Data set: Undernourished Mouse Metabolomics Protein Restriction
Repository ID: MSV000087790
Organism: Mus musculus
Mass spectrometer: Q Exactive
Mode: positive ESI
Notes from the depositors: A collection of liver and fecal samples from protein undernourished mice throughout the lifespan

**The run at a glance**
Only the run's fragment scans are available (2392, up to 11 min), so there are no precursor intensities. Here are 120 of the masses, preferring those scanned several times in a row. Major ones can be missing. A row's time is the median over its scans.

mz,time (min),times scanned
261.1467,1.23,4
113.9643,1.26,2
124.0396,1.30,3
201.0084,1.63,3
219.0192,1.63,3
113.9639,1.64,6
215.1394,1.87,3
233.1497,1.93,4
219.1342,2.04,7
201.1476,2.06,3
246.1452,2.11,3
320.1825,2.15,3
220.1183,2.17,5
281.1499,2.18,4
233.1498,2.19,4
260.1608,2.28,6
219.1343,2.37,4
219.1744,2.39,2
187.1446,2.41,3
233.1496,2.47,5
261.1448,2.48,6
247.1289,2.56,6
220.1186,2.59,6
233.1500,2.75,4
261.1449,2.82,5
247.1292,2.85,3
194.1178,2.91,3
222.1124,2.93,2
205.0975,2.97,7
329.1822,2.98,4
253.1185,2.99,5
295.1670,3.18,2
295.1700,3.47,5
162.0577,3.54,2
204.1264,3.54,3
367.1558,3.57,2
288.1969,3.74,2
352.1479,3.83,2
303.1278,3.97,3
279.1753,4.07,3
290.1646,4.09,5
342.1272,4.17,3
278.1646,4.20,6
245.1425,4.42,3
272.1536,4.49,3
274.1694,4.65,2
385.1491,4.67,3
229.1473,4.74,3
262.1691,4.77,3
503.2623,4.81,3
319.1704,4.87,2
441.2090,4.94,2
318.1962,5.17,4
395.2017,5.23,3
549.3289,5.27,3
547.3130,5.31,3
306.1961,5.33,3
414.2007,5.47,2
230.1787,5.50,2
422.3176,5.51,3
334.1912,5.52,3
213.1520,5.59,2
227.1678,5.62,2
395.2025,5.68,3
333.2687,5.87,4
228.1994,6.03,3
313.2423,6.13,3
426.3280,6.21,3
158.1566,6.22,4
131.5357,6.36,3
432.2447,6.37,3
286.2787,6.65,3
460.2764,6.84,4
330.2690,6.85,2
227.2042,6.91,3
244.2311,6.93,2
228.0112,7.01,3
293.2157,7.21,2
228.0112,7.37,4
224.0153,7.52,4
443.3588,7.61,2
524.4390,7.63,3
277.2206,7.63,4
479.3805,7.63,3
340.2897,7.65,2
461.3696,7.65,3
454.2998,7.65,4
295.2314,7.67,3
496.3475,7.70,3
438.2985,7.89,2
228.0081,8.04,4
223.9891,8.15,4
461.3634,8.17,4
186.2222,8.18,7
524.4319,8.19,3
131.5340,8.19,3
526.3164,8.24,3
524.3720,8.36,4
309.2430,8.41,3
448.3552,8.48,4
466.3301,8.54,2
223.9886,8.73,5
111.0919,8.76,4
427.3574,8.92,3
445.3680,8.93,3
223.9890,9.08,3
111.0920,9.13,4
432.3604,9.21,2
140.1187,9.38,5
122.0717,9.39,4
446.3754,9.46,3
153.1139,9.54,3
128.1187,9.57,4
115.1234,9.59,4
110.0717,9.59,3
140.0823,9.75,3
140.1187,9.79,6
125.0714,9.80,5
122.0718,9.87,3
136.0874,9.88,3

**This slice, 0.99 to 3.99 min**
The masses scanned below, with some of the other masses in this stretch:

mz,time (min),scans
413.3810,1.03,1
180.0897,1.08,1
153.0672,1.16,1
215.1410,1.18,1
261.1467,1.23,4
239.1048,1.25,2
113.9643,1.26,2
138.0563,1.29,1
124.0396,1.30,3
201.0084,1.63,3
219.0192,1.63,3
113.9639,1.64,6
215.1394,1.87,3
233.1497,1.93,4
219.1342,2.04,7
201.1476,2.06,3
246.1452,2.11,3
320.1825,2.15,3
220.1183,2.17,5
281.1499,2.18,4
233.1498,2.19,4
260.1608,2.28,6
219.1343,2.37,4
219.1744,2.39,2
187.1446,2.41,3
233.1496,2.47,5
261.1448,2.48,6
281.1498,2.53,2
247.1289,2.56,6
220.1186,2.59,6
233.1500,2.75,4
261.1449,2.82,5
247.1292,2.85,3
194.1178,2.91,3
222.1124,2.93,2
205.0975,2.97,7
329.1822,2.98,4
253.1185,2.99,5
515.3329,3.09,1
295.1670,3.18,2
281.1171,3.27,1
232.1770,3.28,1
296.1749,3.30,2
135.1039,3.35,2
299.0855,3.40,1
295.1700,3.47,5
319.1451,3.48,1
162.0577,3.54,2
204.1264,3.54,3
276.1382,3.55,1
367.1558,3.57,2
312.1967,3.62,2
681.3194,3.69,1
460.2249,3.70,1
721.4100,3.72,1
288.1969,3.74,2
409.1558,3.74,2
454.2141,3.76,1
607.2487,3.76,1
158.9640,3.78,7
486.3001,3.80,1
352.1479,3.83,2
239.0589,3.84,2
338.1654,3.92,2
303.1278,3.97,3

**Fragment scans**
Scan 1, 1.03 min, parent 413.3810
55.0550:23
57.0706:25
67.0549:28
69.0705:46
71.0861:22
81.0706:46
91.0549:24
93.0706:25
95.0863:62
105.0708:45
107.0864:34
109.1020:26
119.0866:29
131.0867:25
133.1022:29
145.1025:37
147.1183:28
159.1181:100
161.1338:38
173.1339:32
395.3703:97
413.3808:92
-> Composition C29H49O+; not identified further. Class: Steroids and steroid derivatives.
Peaks: 413.3808 C29H49O+ (precursor) | 395.3703 C29H47+ | 173.1339 C13H17+ | 161.1338 C12H17+ | 159.1181 C12H15+ | 147.1183 C11H15+ | 145.1025 C11H13+ | 133.1022 C10H13+ | 131.0867 C10H11+ | 119.0866 C9H11+ | 109.1020 C8H13+ | 107.0864 C8H11+ | 105.0708 C8H9+ | 95.0863 C7H11+ | 93.0706 C7H9+ | 91.0549 C7H7+ | 81.0706 C6H9+ | 71.0861 C5H11+ | 69.0705 C5H9+ | 67.0549 C5H7+ | 57.0706 C4H9+ | 55.0550 C4H7+

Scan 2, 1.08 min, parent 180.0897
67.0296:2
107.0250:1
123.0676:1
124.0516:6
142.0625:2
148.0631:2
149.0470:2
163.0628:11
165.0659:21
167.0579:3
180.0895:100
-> Ion C7H10N5O+, likely [M+H]+ of C7H9N5O; structure open.
Peaks: 180.0895 C7H10N5O+ (precursor) | 163.0628 C7H7N4O+ | 149.0470 C6H5N4O+ | 148.0631 C6H6N5+ | 124.0516 C5H6N3O+ | 123.0676 C5H7N4+ | 107.0250 C5H3N2O+ | 67.0296 C3H3N2+
Possible structures for C7H9N5O [M+H]+ (probability): 0.29 mucronatine, COc1nc(N)c2ncnc-2n1C | 0.11 2-imino-1,3-dimethyl-7H-purin-6-one, Cn1c(=O)c2[nH]cnc2n(C)c1=N | 0.06 6-Imino-1,9-dimethyl-8-oxopurine, Cn1cnc2c([nH]c(=O)n2C)c1=N | 0.54 not listed

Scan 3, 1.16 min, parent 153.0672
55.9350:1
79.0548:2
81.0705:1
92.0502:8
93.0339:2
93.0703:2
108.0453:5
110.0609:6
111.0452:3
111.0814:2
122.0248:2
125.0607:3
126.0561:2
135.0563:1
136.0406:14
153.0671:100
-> Ion C7H9N2O2+, likely [M+H]+ of C7H8N2O2; structure open. Class: Pyridines and derivatives.
Peaks: 153.0671 C7H9N2O2+ (precursor) | 136.0406 C7H6NO2+ | 135.0563 C7H7N2O+ | 126.0561 C6H8NO2+ | 122.0248 C6H4NO2+ | 111.0452 C6H7O2+ | 110.0609 C6H8NO+ | 108.0453 C6H6NO+ | 93.0339 C6H5O+ | 92.0502 C6H6N+ | 81.0705 C6H9+ | 79.0548 C6H7+
Possible structures for C7H8N2O2 [M+H]+ (probability): 0.43 N1-Methyl-4-pyridone-3-carboxamide, Cn1ccc(=O)c(C(N)=O)c1 | 0.09 5-methyl-4-oxo-3H-pyridine-3-carboxamide, CC1=CN=CC(C(N)=O)C1=O | 0.04 3-Amino-4-hydroxybenzamide, NC(=O)c1ccc(O)c(N)c1 | 0.03 6-methyl-4-oxo-1H-pyridine-3-carboxamide, Cc1cc(=O)c(C(N)=O)c[nH]1 | 0.03 5-amino-2-hydroxybenzamide, NC(=O)c1cc(N)ccc1O | 0.38 not listed

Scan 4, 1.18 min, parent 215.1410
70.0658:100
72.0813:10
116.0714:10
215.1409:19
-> Formula C10H18N2O3, ion [M+H]+. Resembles H-Pro-Val-OH (C1CNC(C(=O)NC(C(=O)O)C(C)C)C1) but not peak for peak; possibly an isomer. Class: Organic acids and derivatives / Carboxylic acids and derivatives.
Peaks: 215.1409 C10H19N2O3+ (precursor) | 116.0714 C5H10NO2+ | 72.0813 C4H10N+ | 70.0658 C4H8N+

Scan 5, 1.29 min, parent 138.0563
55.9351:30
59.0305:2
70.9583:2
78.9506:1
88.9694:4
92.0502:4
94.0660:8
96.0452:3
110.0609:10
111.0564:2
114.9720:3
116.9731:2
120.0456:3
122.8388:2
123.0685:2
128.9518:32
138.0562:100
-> Precursor loses H2O to 120.0456, CO to 110.0609, CO2 to 94.0660, CH2O2 to 92.0502. Small ions: 94.0660 C6H8N+, 92.0502 C6H6N+.

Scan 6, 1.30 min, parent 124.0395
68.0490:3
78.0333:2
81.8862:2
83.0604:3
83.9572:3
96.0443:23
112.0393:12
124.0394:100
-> Ion C6H6NO2+, likely [M+H]+ of C6H5NO2; structure open.
Peaks: 124.0394 C6H6NO2+ (precursor) | 96.0443 C5H6NO+ | 78.0333 C5H4N+ | 68.0490 C4H6N+
Possible structures for C6H5NO2 [M+H]+ (probability): 0.33 Picolinic acid, O=C(O)c1ccccn1 | 0.05 3-Hydroxyisonicotinaldehyde, O=Cc1ccncc1O | 0.03 6-oxa-8-azabicyclo[3.2.1]octa-3,5(8)-dien-7-one, O=C1OC2=NC1CC=C2 | 0.59 not listed

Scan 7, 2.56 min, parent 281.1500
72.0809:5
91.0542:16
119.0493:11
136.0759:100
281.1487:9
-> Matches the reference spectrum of Tyrosyl-Valine. Formula C14H20N2O4, ion [M+H]+, structure CC(C)C(NC(=O)C(N)Cc1ccc(O)cc1)C(=O)O. Compound class: Organic acids and derivatives > Carboxylic acids and derivatives.
Peaks: 281.1487 C14H21N2O4+ (precursor) | 136.0759 C8H10NO+ tyrosine immonium | 119.0493 C8H7O+ | 91.0542 C7H7+ benzyl/tropylium | 72.0809 C4H10N+ valine immonium

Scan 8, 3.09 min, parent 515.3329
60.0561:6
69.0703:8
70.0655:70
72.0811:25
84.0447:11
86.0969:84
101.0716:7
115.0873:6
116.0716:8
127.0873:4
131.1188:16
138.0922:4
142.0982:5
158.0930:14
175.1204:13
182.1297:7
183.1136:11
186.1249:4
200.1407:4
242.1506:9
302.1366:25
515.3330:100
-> Ion formula probably C22H43N8O6+.
Peaks: 515.3330 C22H43N8O6+ (precursor) | 302.1366 C12H20N3O6+ | 242.1506 C11H20N3O3+ | 200.1407 C9H18N3O2+ | 186.1249 C8H16N3O2+ | 183.1136 C9H15N2O2+ | 182.1297 C9H16N3O+ | 158.0930 C6H12N3O2+ | 142.0982 C6H12N3O+ | 138.0922 C8H12NO+ | 131.1188 C6H15N2O+ | 127.0873 C6H11N2O+ | 116.0716 C5H10NO2+ | 115.0873 C5H11N2O+ | 101.0716 C4H9N2O+ | 86.0969 C5H12N+ | 84.0447 C4H6NO+ | 72.0811 C4H10N+ | 70.0655 C4H8N+ | 69.0703 C5H9+

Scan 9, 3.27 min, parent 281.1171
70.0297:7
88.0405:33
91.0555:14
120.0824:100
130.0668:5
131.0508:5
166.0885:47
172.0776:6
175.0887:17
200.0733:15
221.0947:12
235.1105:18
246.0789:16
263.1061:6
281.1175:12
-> Precursor loses H2O + NH3 to 246.0789, CH2O2 to 235.1105, C2H4O2 to 221.0947. Small ions: 88.0405 C3H6NO2+, 70.0297 C3H4NO+. Ranked ion formulas (unconfirmed): C10H21N2O5S+ 0.38.

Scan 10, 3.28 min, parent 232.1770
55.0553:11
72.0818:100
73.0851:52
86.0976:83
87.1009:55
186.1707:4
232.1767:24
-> Not annotated.

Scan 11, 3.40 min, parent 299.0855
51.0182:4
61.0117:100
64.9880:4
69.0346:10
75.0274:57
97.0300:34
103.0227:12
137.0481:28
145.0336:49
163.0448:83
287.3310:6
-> Ranked ion formulas (unconfirmed): C16H15N2O2S+ 0.67. Top candidate: [M+H]+ of C16H14N2O2S. If C16H15N2O2S+: assigned product ions: 103.0227 C4H7OS+, 97.0300 C5H5O2+, 75.0274 C3H7S+, 69.0346 C4H5O+, 61.0117 C2H5S+.

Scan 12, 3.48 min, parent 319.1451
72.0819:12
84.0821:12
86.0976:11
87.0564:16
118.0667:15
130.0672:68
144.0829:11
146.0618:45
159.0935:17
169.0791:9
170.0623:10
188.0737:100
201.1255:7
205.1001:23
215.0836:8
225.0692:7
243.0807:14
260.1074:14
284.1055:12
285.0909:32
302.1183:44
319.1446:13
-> Ion C20H19N2O2+, likely [M+H]+ of C20H18N2O2; structure open. Some main peaks are unassigned, so the spectrum may be mixed.

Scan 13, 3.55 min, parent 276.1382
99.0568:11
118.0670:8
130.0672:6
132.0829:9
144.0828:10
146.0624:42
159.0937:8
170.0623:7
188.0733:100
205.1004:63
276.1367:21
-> Small ions: 99.0568 C4H7N2O+. Ranked ion formulas (unconfirmed): C11H22N3O3S+ 0.17.

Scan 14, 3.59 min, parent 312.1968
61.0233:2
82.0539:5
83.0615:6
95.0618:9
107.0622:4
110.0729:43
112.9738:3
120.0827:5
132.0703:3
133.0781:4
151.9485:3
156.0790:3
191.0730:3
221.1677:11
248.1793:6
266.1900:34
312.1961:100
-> Precursor loses CH2O2 to 266.1900, CH2O2 + H2O to 248.1793. Small ions: 95.0618 C5H7N2+, 83.0615 C4H7N2+.

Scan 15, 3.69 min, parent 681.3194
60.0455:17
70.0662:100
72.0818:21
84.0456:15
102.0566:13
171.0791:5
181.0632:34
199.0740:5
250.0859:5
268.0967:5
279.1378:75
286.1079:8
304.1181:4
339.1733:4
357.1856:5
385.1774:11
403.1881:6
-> Small ions: 102.0566 C4H8NO2+, 84.0456 C4H6NO+, 72.0818 C4H10N+, 70.0662 C4H8N+, 60.0455 C2H6NO+. Possible markers: 84.0456 (glutamate or glutamine fragment), 70.0662 (proline immonium).

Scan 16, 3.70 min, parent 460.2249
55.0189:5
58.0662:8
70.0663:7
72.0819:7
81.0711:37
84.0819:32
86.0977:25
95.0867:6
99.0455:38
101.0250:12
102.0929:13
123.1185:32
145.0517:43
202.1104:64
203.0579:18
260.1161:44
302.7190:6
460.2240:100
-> Small ions: 123.1185 C9H15+, 102.0929 C5H12NO+, 99.0455 C5H7O2+, 95.0867 C7H11+, 86.0977 C5H12N+, 84.0819 C5H10N+, 81.0711 C6H9+, 72.0819 C4H10N+, 70.0663 C4H8N+, 58.0662 C3H8N+, 55.0189 C3H3O+. Possible markers: 86.0977 (leucine or isoleucine immonium), 84.0819 (lysine or pipecolate immonium). Ranked ion formulas (unconfirmed): C27H30N3O4+ 0.32.

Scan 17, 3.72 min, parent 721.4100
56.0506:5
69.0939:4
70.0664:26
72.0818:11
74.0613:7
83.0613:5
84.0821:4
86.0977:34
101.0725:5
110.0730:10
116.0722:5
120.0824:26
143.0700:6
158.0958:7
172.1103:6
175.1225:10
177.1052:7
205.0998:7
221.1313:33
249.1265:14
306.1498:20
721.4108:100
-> Small ions: 116.0722 C5H10NO2+, 101.0725 C4H9N2O+, 86.0977 C5H12N+, 84.0821 C5H10N+, 83.0613 C4H7N2+, 74.0613 C3H8NO+, 72.0818 C4H10N+, 70.0664 C4H8N+, 56.0506 C3H6N+. Possible markers: 86.0977 (leucine or isoleucine immonium), 70.0664 (proline immonium).

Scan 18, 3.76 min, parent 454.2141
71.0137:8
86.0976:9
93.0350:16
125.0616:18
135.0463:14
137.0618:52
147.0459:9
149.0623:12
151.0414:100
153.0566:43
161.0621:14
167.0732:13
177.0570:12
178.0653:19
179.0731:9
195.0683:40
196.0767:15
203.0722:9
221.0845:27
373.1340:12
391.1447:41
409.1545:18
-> Precursor loses C2H7N to 409.1545. Small ions: 86.0976 C5H12N+, 71.0137 C3H3O2+.

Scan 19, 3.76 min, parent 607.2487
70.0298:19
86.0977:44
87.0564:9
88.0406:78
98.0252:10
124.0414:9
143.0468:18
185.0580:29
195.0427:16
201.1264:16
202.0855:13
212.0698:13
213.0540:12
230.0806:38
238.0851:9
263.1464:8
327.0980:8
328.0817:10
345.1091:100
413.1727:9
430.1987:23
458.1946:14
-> Small ions: 98.0252 C4H4NO2+, 88.0406 C3H6NO2+, 87.0564 C3H7N2O+, 86.0977 C5H12N+, 70.0298 C3H4NO+. Possible markers: 86.0977 (leucine or isoleucine immonium).

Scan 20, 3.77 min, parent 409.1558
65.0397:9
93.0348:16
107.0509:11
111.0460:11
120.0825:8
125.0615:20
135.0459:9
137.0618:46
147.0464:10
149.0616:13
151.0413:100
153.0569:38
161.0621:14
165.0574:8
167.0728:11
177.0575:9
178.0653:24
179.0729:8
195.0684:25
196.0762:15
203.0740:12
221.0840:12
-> The ion is best explained as C20H23F2N2O5+.
Peaks: 203.0740 C6H13F2O5+ | 167.0728 C6H12FO4+ | 161.0621 C7H10FO3+ | 153.0569 C5H10FO4+ | 151.0413 C5H8FO4+ | 149.0616 C6H10FO3+ | 147.0464 C6H8FO3+ | 137.0618 C5H10FO3+ | 135.0459 C5H8FO3+ | 125.0615 C4H10FO3+ | 120.0825 C5H11FNO+ | 111.0460 C3H8FO3+ | 107.0509 C4H8FO2+

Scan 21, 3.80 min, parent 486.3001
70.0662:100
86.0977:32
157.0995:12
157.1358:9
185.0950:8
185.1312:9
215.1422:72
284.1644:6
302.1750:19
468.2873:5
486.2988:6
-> Small ions: 86.0977 C5H12N+, 70.0662 C4H8N+. Possible markers: 86.0977 (leucine or isoleucine immonium), 70.0662 (proline immonium).

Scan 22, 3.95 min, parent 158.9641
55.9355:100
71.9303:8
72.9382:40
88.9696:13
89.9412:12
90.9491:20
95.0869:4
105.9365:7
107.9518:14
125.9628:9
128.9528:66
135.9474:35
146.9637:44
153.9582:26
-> Likely salt cluster ion.

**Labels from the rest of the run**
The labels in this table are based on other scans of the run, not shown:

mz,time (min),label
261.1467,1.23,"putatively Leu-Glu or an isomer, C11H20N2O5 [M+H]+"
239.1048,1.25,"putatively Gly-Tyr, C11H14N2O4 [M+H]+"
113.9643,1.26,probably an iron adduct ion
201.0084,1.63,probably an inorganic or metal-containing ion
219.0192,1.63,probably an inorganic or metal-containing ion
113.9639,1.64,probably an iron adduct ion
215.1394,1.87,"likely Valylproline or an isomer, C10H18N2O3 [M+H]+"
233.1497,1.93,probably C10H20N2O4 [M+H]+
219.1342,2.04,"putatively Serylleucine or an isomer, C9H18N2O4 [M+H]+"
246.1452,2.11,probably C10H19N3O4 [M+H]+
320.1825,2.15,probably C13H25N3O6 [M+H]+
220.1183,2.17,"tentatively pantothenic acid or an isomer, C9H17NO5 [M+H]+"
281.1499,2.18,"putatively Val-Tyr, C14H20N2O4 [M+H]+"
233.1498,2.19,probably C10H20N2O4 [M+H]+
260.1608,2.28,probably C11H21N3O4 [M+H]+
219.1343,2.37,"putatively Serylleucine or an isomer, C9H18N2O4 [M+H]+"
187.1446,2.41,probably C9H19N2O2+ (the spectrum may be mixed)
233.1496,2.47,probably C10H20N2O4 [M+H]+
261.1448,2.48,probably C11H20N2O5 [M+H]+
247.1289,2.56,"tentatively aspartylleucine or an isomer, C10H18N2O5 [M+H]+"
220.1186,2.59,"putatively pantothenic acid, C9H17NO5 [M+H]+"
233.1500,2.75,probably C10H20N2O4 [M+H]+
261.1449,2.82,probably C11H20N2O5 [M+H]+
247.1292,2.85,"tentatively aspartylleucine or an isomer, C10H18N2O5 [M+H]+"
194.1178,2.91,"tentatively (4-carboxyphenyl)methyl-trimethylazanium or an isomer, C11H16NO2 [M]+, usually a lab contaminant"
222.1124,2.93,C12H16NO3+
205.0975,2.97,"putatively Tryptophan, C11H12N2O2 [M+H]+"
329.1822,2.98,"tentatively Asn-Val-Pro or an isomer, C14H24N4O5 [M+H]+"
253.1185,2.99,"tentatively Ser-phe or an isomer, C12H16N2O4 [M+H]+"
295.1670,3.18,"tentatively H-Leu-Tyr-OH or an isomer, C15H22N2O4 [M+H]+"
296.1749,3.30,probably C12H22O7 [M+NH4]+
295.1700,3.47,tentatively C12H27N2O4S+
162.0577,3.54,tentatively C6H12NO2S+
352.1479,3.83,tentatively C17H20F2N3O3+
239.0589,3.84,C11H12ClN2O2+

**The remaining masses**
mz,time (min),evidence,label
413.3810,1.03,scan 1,C29H49O+
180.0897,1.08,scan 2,probably C7H9N5O [M+H]+
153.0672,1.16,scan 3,probably C7H8N2O2 [M+H]+
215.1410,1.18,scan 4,"tentatively H-Pro-Val-OH or an isomer, C10H18N2O3 [M+H]+"
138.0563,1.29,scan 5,unassigned
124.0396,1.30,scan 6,probably C6H5NO2 [M+H]+
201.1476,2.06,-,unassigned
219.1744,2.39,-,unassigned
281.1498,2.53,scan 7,"putatively Tyrosyl-Valine, C14H20N2O4 [M+H]+"
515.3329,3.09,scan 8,tentatively C22H43N8O6+
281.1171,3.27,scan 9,unassigned
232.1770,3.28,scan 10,unassigned
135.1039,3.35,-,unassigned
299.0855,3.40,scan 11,unassigned
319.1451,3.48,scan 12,probably C20H18N2O2 [M+H]+ (the spectrum may be mixed)
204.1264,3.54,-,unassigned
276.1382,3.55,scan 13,unassigned
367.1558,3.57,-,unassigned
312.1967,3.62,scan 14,unassigned
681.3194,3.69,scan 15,unassigned
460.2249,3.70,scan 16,unassigned
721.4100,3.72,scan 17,unassigned
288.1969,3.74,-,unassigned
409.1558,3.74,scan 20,C20H23F2N2O5+
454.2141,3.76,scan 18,unassigned
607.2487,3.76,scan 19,unassigned
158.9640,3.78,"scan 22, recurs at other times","probably a salt cluster ion (perhaps background, or a peak's tail)"
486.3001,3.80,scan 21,unassigned
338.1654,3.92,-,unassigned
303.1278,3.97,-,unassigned